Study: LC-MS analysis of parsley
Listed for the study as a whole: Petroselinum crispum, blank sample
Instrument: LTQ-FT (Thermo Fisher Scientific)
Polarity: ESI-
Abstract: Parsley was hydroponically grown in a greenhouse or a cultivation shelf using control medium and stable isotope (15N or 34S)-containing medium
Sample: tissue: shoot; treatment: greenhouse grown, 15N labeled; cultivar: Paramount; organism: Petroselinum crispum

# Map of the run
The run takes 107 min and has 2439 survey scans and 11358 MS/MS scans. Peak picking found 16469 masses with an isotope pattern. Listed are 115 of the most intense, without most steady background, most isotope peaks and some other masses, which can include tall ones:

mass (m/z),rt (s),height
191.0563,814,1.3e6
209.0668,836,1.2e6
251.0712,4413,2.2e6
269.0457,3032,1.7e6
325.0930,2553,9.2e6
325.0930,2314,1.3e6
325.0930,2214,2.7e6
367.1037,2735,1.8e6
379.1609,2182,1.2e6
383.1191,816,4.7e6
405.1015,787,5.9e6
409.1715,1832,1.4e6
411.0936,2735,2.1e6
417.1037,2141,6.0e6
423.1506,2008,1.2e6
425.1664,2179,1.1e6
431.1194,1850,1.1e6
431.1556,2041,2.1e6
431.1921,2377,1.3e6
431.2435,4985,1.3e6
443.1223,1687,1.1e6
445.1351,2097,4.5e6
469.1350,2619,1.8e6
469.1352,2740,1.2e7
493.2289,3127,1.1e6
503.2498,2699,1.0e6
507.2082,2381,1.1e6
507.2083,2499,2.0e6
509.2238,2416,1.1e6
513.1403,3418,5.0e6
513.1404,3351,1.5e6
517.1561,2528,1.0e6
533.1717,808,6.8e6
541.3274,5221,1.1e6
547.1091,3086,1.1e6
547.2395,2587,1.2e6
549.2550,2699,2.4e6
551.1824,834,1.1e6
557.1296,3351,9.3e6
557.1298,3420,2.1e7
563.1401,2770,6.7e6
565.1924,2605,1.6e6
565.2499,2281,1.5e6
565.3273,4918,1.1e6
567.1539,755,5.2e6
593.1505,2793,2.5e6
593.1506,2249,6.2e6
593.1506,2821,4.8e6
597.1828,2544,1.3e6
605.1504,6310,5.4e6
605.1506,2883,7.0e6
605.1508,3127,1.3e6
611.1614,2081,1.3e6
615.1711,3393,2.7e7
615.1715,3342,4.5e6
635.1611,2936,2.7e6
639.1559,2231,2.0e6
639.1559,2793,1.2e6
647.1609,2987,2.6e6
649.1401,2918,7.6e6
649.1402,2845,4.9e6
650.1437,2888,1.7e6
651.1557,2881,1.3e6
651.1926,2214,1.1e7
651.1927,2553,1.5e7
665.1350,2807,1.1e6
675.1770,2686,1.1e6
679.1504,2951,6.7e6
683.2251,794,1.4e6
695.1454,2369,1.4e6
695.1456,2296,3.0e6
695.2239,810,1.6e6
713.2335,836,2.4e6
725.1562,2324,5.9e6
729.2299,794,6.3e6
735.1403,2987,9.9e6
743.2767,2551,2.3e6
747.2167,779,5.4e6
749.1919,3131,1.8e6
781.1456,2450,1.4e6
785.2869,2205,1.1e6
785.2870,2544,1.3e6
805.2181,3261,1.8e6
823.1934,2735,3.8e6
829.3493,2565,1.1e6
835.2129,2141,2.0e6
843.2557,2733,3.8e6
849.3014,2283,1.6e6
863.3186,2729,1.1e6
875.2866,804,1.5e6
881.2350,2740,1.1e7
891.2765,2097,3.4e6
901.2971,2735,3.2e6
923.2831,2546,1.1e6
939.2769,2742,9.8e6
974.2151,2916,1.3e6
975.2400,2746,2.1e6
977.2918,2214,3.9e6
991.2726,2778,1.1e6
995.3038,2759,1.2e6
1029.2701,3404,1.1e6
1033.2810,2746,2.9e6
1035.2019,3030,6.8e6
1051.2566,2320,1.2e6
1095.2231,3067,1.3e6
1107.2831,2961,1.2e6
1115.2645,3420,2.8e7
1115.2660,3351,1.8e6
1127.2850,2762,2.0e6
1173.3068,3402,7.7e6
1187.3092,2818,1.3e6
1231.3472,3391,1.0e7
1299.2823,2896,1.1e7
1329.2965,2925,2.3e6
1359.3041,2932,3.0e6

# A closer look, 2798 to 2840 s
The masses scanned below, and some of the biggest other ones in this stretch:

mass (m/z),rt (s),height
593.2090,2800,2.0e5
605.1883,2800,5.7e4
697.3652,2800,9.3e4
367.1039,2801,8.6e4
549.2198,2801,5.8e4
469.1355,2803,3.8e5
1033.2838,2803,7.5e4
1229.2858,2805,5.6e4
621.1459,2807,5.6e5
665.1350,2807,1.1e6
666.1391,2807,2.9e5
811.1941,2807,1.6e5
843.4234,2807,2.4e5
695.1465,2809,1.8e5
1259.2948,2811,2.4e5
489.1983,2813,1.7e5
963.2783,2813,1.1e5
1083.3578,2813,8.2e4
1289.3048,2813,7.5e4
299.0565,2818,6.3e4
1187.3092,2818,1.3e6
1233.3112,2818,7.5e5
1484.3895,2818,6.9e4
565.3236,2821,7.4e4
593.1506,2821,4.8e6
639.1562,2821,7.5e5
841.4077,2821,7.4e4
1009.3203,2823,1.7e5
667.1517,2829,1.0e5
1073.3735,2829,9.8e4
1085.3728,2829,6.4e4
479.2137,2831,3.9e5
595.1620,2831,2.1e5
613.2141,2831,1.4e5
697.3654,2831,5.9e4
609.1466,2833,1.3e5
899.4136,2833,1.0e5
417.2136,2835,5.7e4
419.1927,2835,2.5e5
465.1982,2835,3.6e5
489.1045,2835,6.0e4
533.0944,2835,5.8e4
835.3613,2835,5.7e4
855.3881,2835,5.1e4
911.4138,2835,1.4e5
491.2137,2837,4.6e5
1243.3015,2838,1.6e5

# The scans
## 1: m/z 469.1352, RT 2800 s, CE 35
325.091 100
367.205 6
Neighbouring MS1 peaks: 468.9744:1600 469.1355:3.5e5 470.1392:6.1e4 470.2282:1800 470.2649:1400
Ion formula probably C21H25O12-. A better scan would help confirm this.

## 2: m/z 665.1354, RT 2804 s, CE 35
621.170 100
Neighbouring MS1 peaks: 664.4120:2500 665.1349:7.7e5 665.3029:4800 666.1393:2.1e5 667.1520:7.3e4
Ion formula probably C29H29O18-. A better scan would help confirm this. Some main peaks are unassigned, so the spectrum may be mixed.

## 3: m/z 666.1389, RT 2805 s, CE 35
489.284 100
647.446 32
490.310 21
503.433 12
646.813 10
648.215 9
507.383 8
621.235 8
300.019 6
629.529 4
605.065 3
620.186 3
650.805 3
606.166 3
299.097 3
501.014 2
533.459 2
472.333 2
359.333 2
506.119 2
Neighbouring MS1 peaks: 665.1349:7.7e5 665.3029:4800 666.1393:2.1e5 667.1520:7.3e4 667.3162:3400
Ion formula probably C29H29O18-. What was isolated is the M+1 isotope of that ion.

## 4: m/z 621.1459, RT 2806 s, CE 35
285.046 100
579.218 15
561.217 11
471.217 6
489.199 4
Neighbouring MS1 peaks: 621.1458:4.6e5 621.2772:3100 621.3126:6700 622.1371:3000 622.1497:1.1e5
Ion formula probably C28H29O16-. (p = 0.56).
Peaks: 285.046 C8H13O11-

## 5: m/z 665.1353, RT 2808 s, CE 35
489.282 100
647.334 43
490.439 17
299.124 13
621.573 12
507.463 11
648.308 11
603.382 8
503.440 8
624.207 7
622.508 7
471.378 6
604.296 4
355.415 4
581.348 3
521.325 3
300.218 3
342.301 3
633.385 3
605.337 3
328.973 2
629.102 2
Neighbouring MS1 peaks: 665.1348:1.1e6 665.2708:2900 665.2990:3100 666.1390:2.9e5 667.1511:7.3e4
Ion formula probably C29H29O18-. A better scan would help confirm this. Some main peaks are unassigned, so the spectrum may be mixed.

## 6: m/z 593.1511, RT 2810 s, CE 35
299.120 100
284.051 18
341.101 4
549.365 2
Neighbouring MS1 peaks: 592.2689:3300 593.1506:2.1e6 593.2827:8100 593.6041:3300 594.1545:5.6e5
Ion formula probably C27H29O15-. This ion alone may not settle the call. Some main peaks are unassigned, so the spectrum may be mixed.

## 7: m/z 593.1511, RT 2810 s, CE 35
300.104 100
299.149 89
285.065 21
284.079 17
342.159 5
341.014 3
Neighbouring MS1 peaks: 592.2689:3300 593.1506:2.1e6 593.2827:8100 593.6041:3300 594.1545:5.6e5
Ion formula probably C27H29O15-. This ion alone may not settle the call.

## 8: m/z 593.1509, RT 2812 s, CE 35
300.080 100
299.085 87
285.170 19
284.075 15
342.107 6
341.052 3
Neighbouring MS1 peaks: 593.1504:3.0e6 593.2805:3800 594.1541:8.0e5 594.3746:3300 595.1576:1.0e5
Ion C27H29O15-, likely [M-H]- of C27H30O15; structure open. A better scan would help confirm this. (p = 0.82).
Chance of each structure for C27H30O15 [M-H]-: COc1cc(-c2cc(=O)c3c(O)cc(OC4OC(CO)C(O)C(O)C4OC4OC(CO)C(O)C4O)cc3o2)ccc1O: 0.15; 3'-Methoxyapiin, COc1cc(-c2cc(=O)c3c(O)cc(OC4OC(CO)C(O)C(O)C4OC4OCC(O)(CO)C4O)cc3o2)ccc1O: 0.07; COc1ccc(-c2cc(=O)c3c(O)cc(OC4OC(COC5OCC(O)C(O)C5O)C(O)C(O)C4O)cc3o2)cc1O: 0.04; COc1c(OC2OC(COC3OCC(O)(CO)C3O)C(O)C(O)C2O)cc2occ(-c3ccc(O)cc3)c(=O)c2c1O: 0.04; COc1cc(-c2coc3c(OC4OC(COC5OCC(O)(CO)C5O)C(O)C(O)C4O)c(O)ccc3c2=O)ccc1O: 0.03; something else: 0.67
Peaks: 300.080 C20H12O3-•

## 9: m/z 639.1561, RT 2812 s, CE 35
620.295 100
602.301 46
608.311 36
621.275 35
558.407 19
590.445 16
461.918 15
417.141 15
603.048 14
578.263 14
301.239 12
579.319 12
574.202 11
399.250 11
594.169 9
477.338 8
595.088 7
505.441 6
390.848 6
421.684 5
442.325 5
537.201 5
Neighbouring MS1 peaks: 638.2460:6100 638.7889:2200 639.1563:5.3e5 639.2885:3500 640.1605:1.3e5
Comes out with scan 8, and together they fit one molecule, C27H30O15, as [M-H]- there and [M+HCOO]- here. So this ion is probably C28H31O17-.

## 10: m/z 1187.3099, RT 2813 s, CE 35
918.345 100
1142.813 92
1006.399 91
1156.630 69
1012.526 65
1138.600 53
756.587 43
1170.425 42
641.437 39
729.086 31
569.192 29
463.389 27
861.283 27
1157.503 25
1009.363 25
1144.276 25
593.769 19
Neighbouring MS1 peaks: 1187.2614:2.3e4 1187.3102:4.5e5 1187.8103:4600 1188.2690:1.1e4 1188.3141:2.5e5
Ion formula probably C54H59O30-. Some main peaks are unassigned, so the spectrum may be mixed.

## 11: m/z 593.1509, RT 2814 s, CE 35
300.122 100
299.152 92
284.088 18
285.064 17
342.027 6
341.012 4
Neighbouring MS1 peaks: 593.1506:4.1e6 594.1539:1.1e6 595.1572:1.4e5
Ion formula probably C27H29O15-. This ion alone may not settle the call.

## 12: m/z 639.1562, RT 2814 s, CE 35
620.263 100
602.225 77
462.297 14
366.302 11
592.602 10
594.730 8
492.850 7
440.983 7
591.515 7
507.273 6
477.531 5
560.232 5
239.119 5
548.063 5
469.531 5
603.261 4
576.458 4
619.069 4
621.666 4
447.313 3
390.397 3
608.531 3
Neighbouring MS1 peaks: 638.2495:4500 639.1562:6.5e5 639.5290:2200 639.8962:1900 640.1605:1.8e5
Elutes with scan 8, and together they fit one molecule, C27H30O15, as [M-H]- there and [M+HCOO]- here. So this ion is probably C28H31O17-.

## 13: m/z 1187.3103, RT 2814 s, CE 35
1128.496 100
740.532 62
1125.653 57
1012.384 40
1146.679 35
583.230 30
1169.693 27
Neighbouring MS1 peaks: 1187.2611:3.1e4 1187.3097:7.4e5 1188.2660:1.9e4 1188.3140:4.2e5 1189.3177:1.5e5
Ion formula probably C54H59O30-. Some main peaks are unassigned, so the spectrum may be mixed.

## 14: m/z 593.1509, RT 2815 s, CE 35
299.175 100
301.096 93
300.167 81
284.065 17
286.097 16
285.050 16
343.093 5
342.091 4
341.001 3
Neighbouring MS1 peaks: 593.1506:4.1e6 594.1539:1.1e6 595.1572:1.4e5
Ion formula probably C27H29O15-. This ion alone may not settle the call. Some main peaks are unassigned, so the spectrum may be mixed.

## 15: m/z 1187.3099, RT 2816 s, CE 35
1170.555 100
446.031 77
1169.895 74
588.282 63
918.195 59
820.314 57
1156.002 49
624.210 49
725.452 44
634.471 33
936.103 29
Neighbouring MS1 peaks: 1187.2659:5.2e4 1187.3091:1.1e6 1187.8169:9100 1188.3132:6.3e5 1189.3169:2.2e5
Ion formula probably C54H59O30-. A better scan would help confirm this. Some main peaks are unassigned, so the spectrum may be mixed.

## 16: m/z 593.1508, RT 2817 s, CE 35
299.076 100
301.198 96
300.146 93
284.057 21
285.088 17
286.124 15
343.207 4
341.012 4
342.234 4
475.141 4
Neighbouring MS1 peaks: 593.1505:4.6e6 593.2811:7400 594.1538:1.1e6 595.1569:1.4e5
Ion formula probably C27H29O15-. This ion alone may not settle the call.

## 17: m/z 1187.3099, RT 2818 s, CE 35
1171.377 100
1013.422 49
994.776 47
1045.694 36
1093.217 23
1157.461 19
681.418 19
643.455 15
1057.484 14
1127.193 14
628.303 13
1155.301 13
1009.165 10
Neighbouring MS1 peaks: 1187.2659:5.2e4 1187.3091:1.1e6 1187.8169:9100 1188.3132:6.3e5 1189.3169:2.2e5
Ion formula probably C54H59O30-. Some main peaks are unassigned, so the spectrum may be mixed.

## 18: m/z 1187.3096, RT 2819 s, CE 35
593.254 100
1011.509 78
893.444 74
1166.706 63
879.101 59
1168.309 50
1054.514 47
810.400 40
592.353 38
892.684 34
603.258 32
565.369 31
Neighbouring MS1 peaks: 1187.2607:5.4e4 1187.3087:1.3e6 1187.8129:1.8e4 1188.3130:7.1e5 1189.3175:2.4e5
Ion formula probably C54H59O30-. A better scan would help confirm this. Some main peaks are unassigned, so the spectrum may be mixed.

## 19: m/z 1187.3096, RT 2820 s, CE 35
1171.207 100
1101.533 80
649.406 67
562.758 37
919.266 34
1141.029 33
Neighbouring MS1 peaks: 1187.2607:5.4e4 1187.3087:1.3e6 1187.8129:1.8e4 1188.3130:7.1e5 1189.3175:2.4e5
Ion formula probably C54H59O30-. Some main peaks are unassigned, so the spectrum may be mixed.

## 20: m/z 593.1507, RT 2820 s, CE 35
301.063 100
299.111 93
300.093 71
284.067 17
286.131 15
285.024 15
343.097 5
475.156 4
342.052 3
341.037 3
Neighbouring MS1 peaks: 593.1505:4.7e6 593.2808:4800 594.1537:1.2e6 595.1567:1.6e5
Ion formula probably C27H29O15-. This ion alone may not settle the call.

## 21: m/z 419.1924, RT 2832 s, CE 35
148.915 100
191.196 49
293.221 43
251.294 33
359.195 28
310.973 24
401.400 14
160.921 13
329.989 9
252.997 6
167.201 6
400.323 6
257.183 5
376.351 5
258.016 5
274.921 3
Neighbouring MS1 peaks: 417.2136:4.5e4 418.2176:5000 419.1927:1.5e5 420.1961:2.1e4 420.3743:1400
Ion formula probably C19H31O10-. This ion alone may not settle the call. Some main peaks are unassigned, so the spectrum may be mixed.

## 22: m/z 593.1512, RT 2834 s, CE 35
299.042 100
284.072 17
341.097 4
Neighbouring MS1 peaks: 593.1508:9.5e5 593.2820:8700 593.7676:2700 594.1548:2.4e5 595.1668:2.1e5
Ion formula C27H29O15-; adduct and structure open. (p = 0.94).
Peaks: 299.042 C12H11O9-

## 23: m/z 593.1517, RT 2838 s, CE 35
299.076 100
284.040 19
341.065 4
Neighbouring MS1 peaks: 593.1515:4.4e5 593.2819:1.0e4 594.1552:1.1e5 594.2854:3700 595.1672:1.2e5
Ion formula C27H29O15-; adduct and structure open. (p = 0.92).
Peaks: 299.076 C13H15O8-

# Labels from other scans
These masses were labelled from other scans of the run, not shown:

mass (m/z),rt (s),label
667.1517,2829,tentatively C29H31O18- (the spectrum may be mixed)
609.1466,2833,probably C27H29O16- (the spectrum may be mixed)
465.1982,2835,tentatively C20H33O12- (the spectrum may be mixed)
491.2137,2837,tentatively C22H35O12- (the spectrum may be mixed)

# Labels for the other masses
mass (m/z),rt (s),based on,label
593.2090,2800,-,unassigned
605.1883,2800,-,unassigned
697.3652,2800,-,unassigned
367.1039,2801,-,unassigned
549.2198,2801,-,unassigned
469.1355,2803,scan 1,tentatively C21H25O12-
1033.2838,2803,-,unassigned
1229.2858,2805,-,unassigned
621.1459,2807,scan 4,tentatively C28H29O16-
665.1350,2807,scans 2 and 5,tentatively C29H29O18- (the spectrum may be mixed)
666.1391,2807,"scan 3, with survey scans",probably an isotope peak of 665.1350
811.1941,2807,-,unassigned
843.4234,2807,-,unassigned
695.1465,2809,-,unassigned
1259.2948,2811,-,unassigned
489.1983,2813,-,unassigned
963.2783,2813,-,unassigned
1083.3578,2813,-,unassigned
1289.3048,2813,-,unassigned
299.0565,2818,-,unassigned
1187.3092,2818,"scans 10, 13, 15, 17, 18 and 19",tentatively C54H59O30- (the spectrum may be mixed)
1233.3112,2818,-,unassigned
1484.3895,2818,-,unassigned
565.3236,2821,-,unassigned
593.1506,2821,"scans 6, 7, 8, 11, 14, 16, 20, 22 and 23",probably C27H30O15 [M-H]-
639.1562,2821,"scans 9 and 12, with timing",probably [M+HCOO]- of the molecule that gives 593.1506 (C27H30O15)
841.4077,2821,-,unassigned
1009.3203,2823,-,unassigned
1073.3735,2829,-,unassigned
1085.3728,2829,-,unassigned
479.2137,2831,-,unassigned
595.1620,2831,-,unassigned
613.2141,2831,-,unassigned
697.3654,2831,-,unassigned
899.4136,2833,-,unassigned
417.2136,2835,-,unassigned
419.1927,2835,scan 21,tentatively C19H31O10- (the spectrum may be mixed)
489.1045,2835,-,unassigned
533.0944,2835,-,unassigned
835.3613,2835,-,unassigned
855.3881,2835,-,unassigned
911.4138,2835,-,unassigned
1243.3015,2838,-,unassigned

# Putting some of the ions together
- At 2821 s, 2 masses probably come from one molecule, C27H30O15: 593.1506 [M-H]- and 639.1562 [M+HCOO]-.